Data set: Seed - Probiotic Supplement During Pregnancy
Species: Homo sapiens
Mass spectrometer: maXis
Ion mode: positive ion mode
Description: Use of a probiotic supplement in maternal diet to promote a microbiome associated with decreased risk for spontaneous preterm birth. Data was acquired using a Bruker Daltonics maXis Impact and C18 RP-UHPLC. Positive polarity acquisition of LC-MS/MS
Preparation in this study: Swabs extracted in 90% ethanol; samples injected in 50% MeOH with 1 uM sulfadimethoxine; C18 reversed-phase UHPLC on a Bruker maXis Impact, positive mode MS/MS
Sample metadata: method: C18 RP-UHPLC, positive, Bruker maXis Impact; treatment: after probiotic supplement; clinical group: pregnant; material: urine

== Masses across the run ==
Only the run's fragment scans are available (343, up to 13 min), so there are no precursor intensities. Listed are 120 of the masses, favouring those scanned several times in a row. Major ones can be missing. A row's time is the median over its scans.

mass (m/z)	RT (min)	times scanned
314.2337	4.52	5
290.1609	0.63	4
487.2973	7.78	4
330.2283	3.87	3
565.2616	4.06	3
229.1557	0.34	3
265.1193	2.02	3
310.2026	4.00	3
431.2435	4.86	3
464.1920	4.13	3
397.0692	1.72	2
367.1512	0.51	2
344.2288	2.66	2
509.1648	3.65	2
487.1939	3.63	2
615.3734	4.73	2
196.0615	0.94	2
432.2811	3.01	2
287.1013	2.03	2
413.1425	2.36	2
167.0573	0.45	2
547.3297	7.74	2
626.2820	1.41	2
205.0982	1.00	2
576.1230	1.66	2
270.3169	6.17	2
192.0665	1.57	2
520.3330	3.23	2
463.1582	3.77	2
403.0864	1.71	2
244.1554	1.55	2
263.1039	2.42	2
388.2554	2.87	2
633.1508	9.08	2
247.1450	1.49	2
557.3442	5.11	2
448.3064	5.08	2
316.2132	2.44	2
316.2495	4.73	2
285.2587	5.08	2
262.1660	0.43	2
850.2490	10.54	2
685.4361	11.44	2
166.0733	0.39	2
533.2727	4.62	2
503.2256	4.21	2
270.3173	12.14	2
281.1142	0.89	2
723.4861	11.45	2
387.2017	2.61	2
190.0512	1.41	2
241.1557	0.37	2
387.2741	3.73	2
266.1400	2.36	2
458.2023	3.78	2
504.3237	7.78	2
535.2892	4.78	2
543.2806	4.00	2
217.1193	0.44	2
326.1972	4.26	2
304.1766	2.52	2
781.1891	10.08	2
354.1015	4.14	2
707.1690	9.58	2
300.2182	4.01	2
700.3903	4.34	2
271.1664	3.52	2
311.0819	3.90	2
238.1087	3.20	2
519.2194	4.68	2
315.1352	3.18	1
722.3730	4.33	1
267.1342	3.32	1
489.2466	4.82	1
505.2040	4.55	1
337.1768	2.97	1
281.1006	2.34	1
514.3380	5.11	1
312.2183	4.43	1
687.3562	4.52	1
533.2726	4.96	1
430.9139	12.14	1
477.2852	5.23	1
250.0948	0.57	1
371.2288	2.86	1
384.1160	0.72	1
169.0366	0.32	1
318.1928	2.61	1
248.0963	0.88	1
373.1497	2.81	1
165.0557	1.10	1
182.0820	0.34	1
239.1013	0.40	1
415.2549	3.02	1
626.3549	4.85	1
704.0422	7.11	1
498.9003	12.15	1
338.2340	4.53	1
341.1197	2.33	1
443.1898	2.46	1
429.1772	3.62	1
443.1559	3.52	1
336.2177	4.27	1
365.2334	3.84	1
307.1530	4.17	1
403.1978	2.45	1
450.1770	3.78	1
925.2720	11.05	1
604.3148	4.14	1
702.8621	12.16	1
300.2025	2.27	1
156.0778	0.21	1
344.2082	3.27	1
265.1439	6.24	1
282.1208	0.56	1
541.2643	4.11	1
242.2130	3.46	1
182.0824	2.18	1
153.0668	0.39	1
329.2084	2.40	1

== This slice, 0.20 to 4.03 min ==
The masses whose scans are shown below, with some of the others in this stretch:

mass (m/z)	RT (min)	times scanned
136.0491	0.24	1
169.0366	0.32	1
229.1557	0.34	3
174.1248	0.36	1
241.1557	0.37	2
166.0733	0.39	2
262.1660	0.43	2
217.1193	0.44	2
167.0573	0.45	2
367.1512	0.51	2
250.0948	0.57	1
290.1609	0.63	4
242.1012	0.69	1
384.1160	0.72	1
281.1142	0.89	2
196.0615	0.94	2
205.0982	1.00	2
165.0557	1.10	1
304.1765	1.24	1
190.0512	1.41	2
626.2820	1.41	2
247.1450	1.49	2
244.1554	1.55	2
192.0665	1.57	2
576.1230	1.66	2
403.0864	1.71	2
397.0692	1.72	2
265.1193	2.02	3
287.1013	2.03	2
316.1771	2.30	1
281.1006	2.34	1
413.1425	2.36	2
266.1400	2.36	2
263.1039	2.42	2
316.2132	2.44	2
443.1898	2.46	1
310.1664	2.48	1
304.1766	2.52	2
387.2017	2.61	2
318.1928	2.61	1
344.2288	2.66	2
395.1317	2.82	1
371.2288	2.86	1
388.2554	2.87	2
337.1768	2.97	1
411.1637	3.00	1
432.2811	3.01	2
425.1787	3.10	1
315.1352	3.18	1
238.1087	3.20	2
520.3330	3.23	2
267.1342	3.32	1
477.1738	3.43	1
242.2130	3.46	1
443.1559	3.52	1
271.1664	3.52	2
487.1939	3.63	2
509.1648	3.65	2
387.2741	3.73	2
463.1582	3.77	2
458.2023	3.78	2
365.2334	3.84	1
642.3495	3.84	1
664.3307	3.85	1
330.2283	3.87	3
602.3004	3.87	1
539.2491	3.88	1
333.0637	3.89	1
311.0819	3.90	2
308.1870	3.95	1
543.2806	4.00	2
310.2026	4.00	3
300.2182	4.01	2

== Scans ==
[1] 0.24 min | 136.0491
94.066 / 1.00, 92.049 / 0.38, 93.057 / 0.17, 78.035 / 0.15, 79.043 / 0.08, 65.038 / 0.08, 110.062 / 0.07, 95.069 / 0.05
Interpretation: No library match. No confident formula. By mass alone: 92.049 C6H6N+, 65.038 C5H5+.

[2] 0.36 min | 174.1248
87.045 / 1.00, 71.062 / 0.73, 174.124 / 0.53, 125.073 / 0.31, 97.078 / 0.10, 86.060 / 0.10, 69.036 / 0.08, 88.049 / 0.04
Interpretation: C7H16N3O2+; most likely C7H15N3O2 as [M+H]+. No structure assigned. This scan alone may not settle the call. Estimated probability 0.86.
Peaks: m/z 71.062 C3H7N2+; m/z 86.060 C4H8NO+ (C3H8N2O lost); m/z 87.045 C4H7O2+ (C3H9N3 lost); m/z 174.124 precursor
Structure candidates for C7H15N3O2 [M+H]+, most likely first: 12% 4-[[amino(dimethylamino)methylidene]amino]butanoic acid, CN(C)C(N)=NCCCC(=O)O; 88% not listed

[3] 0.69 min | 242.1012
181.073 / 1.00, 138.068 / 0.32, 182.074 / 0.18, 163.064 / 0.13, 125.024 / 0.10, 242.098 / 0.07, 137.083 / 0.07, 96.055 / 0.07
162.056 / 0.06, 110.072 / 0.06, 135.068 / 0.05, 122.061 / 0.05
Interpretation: Likely pantothenic acid, CC(C)(CO)C(O)C(=O)NCCC(=O)O (C9H17NO5, [M+Na]+). Estimated probability 0.88. Likely class: Organooxygen compounds. This ion alone may not settle the call.
Peaks: m/z 122.061 C7H8NO+; m/z 125.024 C6H5O3+; m/z 138.068 C8H10O2+•; m/z 242.098 precursor

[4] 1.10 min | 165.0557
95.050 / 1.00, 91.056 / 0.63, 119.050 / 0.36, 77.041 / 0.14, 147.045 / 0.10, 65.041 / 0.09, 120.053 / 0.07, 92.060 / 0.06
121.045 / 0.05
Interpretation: Ion formula probably C9H9O3+. This spectrum alone may not be enough to confirm it. Estimated probability 0.82.
Peaks: m/z 95.050 C6H7O+ (C3H2O2 lost); m/z 119.050 C8H7O+ (CH2O2 lost); m/z 147.045 C9H7O2+ (H2O lost)

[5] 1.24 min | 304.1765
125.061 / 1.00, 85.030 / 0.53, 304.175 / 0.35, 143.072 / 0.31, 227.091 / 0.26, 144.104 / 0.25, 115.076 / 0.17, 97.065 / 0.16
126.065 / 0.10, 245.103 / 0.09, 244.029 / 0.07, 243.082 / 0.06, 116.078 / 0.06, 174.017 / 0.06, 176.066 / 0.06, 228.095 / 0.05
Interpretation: Ion formula C14H26NO6+; adduct and structure open. This scan alone may not settle the call. Estimated probability 0.93.
Peaks: m/z 85.030 C4H5O2+; m/z 97.065 C6H9O+; m/z 115.076 C6H11O2+; m/z 125.061 C7H9O2+; m/z 245.103 C11H17O6+ (C3H9N lost); m/z 304.175 precursor

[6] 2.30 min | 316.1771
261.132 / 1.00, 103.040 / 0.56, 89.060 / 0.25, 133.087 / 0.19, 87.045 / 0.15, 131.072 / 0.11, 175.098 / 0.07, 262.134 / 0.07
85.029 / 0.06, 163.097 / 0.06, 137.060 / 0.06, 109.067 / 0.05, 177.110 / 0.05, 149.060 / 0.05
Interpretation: Ion formula C15H26NO6+; adduct and structure open. This scan alone may not settle the call. Estimated probability 0.98.
Peaks: m/z 85.029 C4H5O2+; m/z 87.045 C4H7O2+; m/z 89.060 C4H9O2+; m/z 103.040 C4H7O3+; m/z 131.072 C6H11O3+; m/z 133.087 C6H13O3+; m/z 137.060 C8H9O2+; m/z 149.060 C9H9O2+; m/z 163.097 C7H15O4+; m/z 175.098 C8H15O4+

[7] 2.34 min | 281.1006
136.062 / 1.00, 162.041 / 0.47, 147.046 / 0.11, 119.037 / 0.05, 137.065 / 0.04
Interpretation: [M+H]+ of C10H12N6O4; best candidate, uncertain: 3-hydroxy-2-(7H-purin-6-ylcarbamoylamino)butanoic acid, CC(O)C(NC(=O)Nc1ncnc2nc[nH]c12)C(=O)O. Estimated probability 0.65.
Peaks: m/z 119.037 C5H3N4+; m/z 136.062 C5H6N5+; m/z 162.041 C6H4N5O+
Structure candidates for C10H12N6O4 [M+H]+, most likely first: 65% 3-hydroxy-2-(7H-purin-6-ylcarbamoylamino)butanoic acid, CC(O)C(NC(=O)Nc1ncnc2nc[nH]c12)C(=O)O; 35% not listed

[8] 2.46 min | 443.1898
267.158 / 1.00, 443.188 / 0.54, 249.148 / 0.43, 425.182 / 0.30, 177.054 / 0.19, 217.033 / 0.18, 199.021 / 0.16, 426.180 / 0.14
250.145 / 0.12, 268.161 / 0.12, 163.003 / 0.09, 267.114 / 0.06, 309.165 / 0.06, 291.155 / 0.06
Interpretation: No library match. Ranked ion formulas (unconfirmed): C23H25F2N4O3+, score 0.12. Neutral losses: C6H8O6 to 267.158.

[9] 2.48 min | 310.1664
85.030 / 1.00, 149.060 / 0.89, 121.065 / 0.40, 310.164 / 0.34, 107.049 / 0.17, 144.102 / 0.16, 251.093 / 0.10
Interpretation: Ion formula C16H24NO5+; adduct and structure open. Estimated probability 0.94.
Peaks: m/z 107.049 C7H7O+; m/z 121.065 C8H9O+; m/z 144.102 C7H14NO2+; m/z 149.060 C9H9O2+; m/z 251.093 C13H15O5+ (C3H9N lost); m/z 310.164 precursor

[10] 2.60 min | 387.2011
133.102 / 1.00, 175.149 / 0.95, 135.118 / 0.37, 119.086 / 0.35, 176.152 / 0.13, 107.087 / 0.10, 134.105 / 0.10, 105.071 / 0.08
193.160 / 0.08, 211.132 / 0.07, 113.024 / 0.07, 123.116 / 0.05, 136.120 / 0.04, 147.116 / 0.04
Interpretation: C19H31O8+; most likely C19H30O8 as [M+H]+. No structure assigned. Estimated probability 0.82.
Peaks: m/z 105.071 C8H9+; m/z 107.087 C8H11+; m/z 113.024 C5H5O3+; m/z 119.086 C9H11+; m/z 133.102 C10H13+; m/z 135.118 C10H15+; m/z 175.149 C13H19+; m/z 193.160 C13H21O+

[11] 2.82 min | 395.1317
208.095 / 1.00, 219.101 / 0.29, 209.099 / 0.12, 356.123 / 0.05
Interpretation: Ion formula probably C17H24NaO9+. This scan alone may not settle the call. Estimated probability 0.70.
Peaks: m/z 219.101 C11H16NaO3+

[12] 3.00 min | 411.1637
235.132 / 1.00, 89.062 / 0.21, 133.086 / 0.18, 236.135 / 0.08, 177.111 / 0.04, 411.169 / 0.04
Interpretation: Ion formula probably C18H28NaO9+. This scan alone may not settle the call. Estimated probability 0.79.
Peaks: m/z 133.086 C6H13O3+; m/z 235.132 C12H20NaO3+; m/z 411.169 precursor

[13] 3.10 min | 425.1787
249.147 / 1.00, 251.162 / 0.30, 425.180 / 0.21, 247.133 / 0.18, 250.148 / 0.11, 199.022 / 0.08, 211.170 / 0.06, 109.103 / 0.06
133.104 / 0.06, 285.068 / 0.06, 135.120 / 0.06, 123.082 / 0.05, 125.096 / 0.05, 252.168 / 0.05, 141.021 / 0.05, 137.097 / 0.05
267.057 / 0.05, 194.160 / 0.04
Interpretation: Ion formula probably C19H30NaO9+. This ion alone may not settle the call. Estimated probability 0.74.
Peaks: m/z 123.082 C8H11O+; m/z 125.096 C8H13O+; m/z 137.097 C9H13O+; m/z 199.022 C6H8NaO6+; m/z 211.170 C13H23O2+; m/z 247.133 C13H20NaO3+; m/z 249.147 C13H22NaO3+; m/z 425.180 precursor

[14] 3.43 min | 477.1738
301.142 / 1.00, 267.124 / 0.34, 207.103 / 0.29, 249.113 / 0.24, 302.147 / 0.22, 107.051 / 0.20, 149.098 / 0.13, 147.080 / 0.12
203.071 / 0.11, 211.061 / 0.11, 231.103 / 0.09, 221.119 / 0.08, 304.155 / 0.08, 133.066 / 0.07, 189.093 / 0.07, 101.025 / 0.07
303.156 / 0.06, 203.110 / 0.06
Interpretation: C22H30NaO10+; most likely C22H30O10 as [M+Na]+. No structure assigned. This scan alone may not settle the call. Estimated probability 0.75.
Peaks: m/z 133.066 C9H9O+; m/z 147.080 C10H11O+; m/z 189.093 C12H13O2+; m/z 203.071 C12H11O3+; m/z 207.103 C12H15O3+; m/z 211.061 C10H11O5+; m/z 221.119 C13H17O3+; m/z 231.103 C14H15O3+; m/z 249.113 C14H17O4+; m/z 267.124 C14H19O5+; m/z 301.142 C16H22NaO4+
Structure candidates for C22H30O10 [M+Na]+, most likely first: 24% alpha-CEHC glucuronide, Cc1c(C)c2c(c(C)c1OC1OC(C(=O)O)C(O)C(O)C1O)CCC(C)(CCC(=O)O)O2; 76% not listed

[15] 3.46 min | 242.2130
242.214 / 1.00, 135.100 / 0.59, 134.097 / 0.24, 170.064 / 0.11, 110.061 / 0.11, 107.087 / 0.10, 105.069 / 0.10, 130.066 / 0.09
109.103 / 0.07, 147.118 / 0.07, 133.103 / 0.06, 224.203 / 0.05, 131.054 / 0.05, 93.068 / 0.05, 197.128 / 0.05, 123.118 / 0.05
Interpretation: Ion formula probably C14H28NO2+.

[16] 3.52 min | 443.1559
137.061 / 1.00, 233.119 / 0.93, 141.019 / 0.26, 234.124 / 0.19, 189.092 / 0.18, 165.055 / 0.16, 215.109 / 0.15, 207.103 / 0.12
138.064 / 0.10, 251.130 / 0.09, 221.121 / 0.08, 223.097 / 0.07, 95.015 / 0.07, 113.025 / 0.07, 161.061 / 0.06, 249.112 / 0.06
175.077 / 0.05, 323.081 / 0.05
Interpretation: Ion formula probably C20H27O11+. Estimated probability 0.78.
Peaks: m/z 137.061 C8H9O2+; m/z 141.019 C6H5O4+; m/z 161.061 C10H9O2+; m/z 165.055 C9H9O3+; m/z 175.077 C11H11O2+; m/z 189.092 C12H13O2+; m/z 207.103 C12H15O3+; m/z 215.109 C14H15O2+; m/z 223.097 C12H15O4+; m/z 233.119 C14H17O3+; m/z 251.130 C14H19O4+

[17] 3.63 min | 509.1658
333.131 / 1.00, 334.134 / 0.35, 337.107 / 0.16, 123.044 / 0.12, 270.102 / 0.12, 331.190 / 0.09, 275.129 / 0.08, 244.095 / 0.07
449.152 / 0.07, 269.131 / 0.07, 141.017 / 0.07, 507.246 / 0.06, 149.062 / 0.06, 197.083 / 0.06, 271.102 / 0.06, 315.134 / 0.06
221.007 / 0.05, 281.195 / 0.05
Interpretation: Ion formula probably C22H30NaO12+. This scan alone may not settle the call. Estimated probability 0.81.
Peaks: m/z 123.044 C7H7O2+; m/z 141.017 C4H6NaO4+; m/z 221.007 C8H6NaO6+; m/z 275.129 C16H19O4+; m/z 331.190 C18H28NaO4+; m/z 333.131 C16H22NaO6+

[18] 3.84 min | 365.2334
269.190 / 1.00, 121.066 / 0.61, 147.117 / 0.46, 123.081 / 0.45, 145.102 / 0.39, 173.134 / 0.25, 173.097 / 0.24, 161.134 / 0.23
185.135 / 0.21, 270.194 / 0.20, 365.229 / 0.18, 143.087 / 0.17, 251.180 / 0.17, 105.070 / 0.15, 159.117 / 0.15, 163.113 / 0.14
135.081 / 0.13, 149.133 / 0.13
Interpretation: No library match. No confident formula. By mass alone: 173.134 C13H17+, 163.113 C11H15O+, 161.134 C12H17+, 159.117 C12H15+, 149.133 C11H17+, 147.117 C11H15+, 145.102 C11H13+, 143.087 C11H11+, 135.081 C9H11O+, 121.066 C8H9O+, 105.070 C8H9+.

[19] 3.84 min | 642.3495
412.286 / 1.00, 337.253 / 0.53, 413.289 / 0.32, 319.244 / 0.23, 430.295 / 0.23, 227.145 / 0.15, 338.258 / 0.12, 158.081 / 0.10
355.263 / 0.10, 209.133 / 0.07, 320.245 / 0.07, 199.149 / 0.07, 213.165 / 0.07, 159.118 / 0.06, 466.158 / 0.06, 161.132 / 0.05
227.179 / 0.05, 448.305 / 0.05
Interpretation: [M+H]+ of C32H51NO12; a weak lead is CC(CCC(=O)NCC(=O)O)C1CCC2C3C(O)CC4CC(OC5OC(C(=O)O)C(O)C(O)C5O)CCC4(C)C3CC(O)C12C or something close to it. Estimated probability 0.52.
Peaks: m/z 158.081 C7H12NO3+; m/z 159.118 C12H15+; m/z 199.149 C15H19+; m/z 209.133 C16H17+; m/z 213.165 C16H21+; m/z 227.145 C16H19O+; m/z 319.244 C24H31+; m/z 337.253 C24H33O+; m/z 412.286 C26H38NO3+
Structure candidates for C32H51NO12 [M+H]+, most likely first: 18% CC(CCC(=O)NCC(=O)O)C1CCC2C3C(O)CC4CC(OC5OC(C(=O)O)C(O)C(O)C5O)CCC4(C)C3CC(O)C12C; 4% CC(CCC(=O)NCC(=O)O)C1CCC2C3CCC4CC(OC5OC(C(=O)O)C(O)C(O)C5O)CC(O)C4(C)C3CC(O)C12C; 3% CC(CCC(=O)NCC(=O)O)C1CCC2C3C(O)CC4CC(O)CCC4(C)C3CC(OC3OC(C(=O)O)C(O)C(O)C3O)C12C (in silico); 75% not listed

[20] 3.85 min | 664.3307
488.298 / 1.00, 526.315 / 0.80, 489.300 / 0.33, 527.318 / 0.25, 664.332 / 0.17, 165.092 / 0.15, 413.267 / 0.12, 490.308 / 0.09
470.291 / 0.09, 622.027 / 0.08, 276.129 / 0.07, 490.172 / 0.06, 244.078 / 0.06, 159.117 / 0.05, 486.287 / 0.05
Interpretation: Comes out with scan 19, and the two masses fit one molecule, C32H51NO12, as [M+H]+ there and [M+Na]+ here. So this ion is probably C32H51NNaO12+.
Peaks: m/z 159.117 C12H15+; m/z 165.092 C10H13O2+; m/z 244.078 C17H10NO+; m/z 413.267 C24H38NaO4+; m/z 490.172 C22H29NNaO10+; m/z 526.315 C29H45NNaO6+; m/z 664.332 precursor

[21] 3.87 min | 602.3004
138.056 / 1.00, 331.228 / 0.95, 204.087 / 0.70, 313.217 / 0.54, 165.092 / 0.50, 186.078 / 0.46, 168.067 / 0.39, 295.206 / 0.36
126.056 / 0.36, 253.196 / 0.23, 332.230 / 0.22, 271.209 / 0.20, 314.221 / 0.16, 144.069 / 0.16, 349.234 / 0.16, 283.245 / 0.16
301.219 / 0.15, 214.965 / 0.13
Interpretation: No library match. No confident formula. By mass alone: 168.067 C8H10NO3+, 138.056 C7H8NO2+, 126.056 C6H8NO2+.

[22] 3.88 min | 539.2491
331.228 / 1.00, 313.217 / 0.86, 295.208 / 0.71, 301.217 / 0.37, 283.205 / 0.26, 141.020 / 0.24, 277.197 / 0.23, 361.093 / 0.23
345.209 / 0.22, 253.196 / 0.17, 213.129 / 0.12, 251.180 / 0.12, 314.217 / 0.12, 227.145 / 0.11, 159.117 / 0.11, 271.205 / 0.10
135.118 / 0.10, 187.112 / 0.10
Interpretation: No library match. No confident formula. By mass alone: 159.117 C12H15+, 135.118 C10H15+.

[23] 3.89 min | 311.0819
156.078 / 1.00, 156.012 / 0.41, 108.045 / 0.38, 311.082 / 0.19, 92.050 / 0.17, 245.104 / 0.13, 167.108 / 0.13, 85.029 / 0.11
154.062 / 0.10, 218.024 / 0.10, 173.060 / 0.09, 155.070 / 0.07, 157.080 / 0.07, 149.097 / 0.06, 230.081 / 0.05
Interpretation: Likely Sulfadimethoxine, COc1cc(NS(=O)(=O)c2ccc(N)cc2)nc(OC)n1 (C12H14N4O4S, [M+H]+). Estimated probability 0.78.
Peaks: m/z 85.029 C4H5O2+; m/z 92.050 C6H6N+; m/z 108.045 C6H6NO+; m/z 149.097 C10H13O+; m/z 154.062 C6H8N3O2+; m/z 156.012 C6H6NO2S+; m/z 156.078 C6H10N3O2+; m/z 167.108 C10H15O2+; m/z 218.024 C6H8N3O4S+ (C6H7N lost); m/z 245.104 C12H13N4O2+ (H2O2S lost); m/z 311.082 precursor
Structure candidates for C12H14N4O4S [M+H]+, most likely first: 78% Sulfadimethoxine, COc1cc(NS(=O)(=O)c2ccc(N)cc2)nc(OC)n1; 9% sulphamoprine, COc1cc(OC)nc(NS(=O)(=O)c2ccc(N)cc2)n1; 5% Sulfadoxine, COc1ncnc(NS(=O)(=O)c2ccc(N)cc2)c1OC; 8% not listed

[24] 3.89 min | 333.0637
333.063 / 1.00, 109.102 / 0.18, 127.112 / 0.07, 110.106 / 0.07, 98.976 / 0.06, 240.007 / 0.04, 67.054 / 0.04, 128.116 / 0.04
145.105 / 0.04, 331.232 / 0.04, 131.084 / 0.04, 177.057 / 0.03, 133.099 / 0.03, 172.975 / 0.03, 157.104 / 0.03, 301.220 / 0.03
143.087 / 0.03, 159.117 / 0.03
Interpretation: Appears at about the same time as scan 23, and the two masses fit one molecule, C12H14N4O4S, as [M+H]+ there and [M+Na]+ here. The ion is then C12H14N4NaO4S+.

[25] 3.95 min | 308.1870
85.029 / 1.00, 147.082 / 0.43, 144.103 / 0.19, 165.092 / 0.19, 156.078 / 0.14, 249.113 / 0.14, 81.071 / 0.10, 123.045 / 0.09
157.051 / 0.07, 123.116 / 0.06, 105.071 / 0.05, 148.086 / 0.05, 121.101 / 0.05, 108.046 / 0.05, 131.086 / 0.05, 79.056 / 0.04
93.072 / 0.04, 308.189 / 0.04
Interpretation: A weak lead: CAR 10:4, C17H25NO4, [M+H]+. Estimated probability 0.51.
Peaks: m/z 81.071 C6H9+; m/z 85.029 C4H5O2+; m/z 105.071 C8H9+; m/z 121.101 C9H13+; m/z 123.045 C7H7O2+; m/z 131.086 C10H11+; m/z 144.103 C7H14NO2+; m/z 147.082 C10H11O+; m/z 157.051 C7H9O4+; m/z 165.092 C10H13O2+; m/z 249.113 C14H17O4+ (C3H9N lost); m/z 308.189 precursor

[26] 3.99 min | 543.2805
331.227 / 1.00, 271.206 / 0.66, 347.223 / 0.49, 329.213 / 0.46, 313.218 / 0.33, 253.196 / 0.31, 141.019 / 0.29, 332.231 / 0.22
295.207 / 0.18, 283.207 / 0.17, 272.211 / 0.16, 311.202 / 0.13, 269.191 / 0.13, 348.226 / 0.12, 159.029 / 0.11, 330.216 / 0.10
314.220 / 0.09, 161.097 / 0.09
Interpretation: C27H43O11+; most likely C27H42O11 as [M+H]+. No structure assigned. Estimated probability 0.74.
Peaks: m/z 141.019 C6H5O4+; m/z 159.029 C6H7O5+; m/z 161.097 C11H13O+; m/z 253.196 C19H25+; m/z 269.191 C19H25O+; m/z 271.206 C19H27O+; m/z 283.207 C20H27O+; m/z 295.207 C21H27O+; m/z 313.218 C21H29O2+; m/z 329.213 C21H29O3+; m/z 331.227 C21H31O3+; m/z 347.223 C21H31O4+
Structure candidates for C27H42O11 [M+H]+, most likely first: 27% Cortolone-3-glucuronide, CC12CC(OC3OC(C(=O)O)C(O)C(O)C3O)CCC1CCC1C2C(=O)CC2(C)C1CCC2(O)C(O)CO; 10% CC12CCC(O)CC1CCC1C2C(O)CC2(C)C1CCC2(O)C(=O)COC1OC(C(=O)O)C(O)C(O)C1O; 9% CC12CCC(OC3OC(C(=O)O)C(O)C(O)C3O)CC1CCC1C2C(=O)CC2(C)C1CCC2(O)C(O)CO; 5% CC12CCC(O)CC1CCC1C2C(=O)CC2(C)C1CCC2(OC(=O)C(O)C(O)C(O)C(O)CO)C(=O)CO; 49% not listed

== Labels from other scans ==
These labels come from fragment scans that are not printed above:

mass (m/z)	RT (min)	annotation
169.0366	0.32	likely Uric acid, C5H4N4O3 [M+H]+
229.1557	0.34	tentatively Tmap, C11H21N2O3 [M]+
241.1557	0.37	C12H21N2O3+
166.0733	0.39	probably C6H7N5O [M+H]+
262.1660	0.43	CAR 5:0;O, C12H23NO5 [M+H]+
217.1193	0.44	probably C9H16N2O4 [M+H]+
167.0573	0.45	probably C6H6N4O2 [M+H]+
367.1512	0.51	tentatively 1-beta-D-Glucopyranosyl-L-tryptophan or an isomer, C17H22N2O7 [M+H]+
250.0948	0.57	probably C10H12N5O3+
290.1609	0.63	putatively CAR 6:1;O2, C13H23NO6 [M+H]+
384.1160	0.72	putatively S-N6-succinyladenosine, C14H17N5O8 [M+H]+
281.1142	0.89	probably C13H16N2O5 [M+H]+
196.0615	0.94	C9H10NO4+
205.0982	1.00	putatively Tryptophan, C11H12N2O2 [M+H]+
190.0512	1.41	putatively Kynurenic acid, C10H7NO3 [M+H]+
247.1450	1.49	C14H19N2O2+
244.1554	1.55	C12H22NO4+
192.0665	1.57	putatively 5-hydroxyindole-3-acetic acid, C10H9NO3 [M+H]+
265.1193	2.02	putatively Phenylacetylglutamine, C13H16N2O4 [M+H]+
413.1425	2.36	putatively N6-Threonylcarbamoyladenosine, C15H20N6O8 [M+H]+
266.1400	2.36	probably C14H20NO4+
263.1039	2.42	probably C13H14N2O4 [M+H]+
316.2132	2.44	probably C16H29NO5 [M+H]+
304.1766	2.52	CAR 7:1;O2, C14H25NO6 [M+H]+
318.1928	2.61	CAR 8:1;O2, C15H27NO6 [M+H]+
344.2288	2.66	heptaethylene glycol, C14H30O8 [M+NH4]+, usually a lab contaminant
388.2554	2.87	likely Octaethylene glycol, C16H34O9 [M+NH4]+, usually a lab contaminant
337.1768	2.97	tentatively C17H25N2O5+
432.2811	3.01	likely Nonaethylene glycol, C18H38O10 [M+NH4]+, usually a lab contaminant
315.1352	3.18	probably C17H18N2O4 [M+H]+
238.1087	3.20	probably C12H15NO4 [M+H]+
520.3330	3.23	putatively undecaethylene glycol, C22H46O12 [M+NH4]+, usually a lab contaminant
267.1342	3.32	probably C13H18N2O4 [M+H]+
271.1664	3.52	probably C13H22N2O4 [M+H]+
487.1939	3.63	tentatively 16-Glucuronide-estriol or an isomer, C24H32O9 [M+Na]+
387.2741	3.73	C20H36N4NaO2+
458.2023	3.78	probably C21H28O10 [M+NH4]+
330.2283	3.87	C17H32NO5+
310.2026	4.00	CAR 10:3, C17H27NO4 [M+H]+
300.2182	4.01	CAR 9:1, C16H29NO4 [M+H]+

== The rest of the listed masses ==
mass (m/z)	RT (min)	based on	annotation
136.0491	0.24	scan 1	unassigned
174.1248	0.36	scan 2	probably C7H15N3O2 [M+H]+
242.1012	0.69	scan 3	likely pantothenic acid, C9H17NO5 [M+Na]+
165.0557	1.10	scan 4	tentatively C9H9O3+
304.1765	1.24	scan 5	probably C14H26NO6+
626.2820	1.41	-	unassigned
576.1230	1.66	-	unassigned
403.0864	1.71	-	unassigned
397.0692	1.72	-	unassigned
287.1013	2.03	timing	probably [M+Na]+ of the molecule that gives 265.1193 (putatively Phenylacetylglutamine)
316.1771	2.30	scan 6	probably C15H26NO6+
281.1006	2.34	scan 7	tentatively 3-hydroxy-2-(7H-purin-6-ylcarbamoylamino)butanoic acid, C10H12N6O4 [M+H]+
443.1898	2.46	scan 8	unassigned
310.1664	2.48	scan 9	C16H24NO5+
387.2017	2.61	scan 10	probably C19H30O8 [M+H]+
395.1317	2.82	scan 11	tentatively C17H24NaO9+
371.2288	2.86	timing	probably [M+H]+ of the molecule that gives 388.2554 (likely Octaethylene glycol), usually a lab contaminant
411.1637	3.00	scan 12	tentatively C18H28NaO9+
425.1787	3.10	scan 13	tentatively C19H30NaO9+
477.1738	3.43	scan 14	probably C22H30O10 [M+Na]+
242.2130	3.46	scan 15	tentatively C14H28NO2+
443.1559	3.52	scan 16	tentatively C20H27O11+
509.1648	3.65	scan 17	tentatively C22H30NaO12+
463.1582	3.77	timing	probably [M+Na]+ of the molecule that gives 458.2023 (C21H28O10)
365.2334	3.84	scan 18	unassigned
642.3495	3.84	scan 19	tentatively CC(CCC(=O)NCC(=O)O)C1CCC2C3C(O)CC4CC(OC5OC(C(=O)O)C(O)C(O)C5O)CCC4(C)C3CC(O)C12C or an isomer, C32H51NO12 [M+H]+
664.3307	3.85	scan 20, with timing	probably [M+Na]+ of the molecule that gives 642.3495 (C32H51NO12)
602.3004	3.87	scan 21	unassigned
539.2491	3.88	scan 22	unassigned
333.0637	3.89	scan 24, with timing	probably [M+Na]+ of the molecule that gives 311.0819 (likely Sulfadimethoxine), often an added standard
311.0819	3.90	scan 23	likely Sulfadimethoxine, C12H14N4O4S [M+H]+, often an added standard
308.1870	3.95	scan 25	tentatively CAR 10:4, C17H25NO4 [M+H]+
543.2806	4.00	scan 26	probably C27H42O11 [M+H]+

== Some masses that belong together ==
- At 2.02 min, 2 masses probably come from one molecule, putatively Phenylacetylglutamine (C13H16N2O4): 265.1193 [M+H]+ and 287.1013 [M+Na]+.
- At 2.87 min, 2 masses probably come from one molecule, likely Octaethylene glycol (C16H34O9), usually a lab contaminant: 388.2554 [M+NH4]+ and 371.2288 [M+H]+.
- At 3.78 min, 2 masses probably come from one molecule, C21H28O10: 458.2023 [M+NH4]+ and 463.1582 [M+Na]+.
- At 3.84 min, 2 masses probably come from one molecule, tentatively CC(CCC(=O)NCC(=O)O)C1CCC2C3C(O)CC4CC(OC5OC(C(=O)O)C(O)C(O)C5O)CCC4(C)C3CC(O)C12C or an isomer (C32H51NO12): 642.3495 [M+H]+ and 664.3307 [M+Na]+.
- At 3.90 min, 2 masses probably come from one molecule, likely Sulfadimethoxine (C12H14N4O4S), often an added standard: 311.0819 [M+H]+ and 333.0637 [M+Na]+.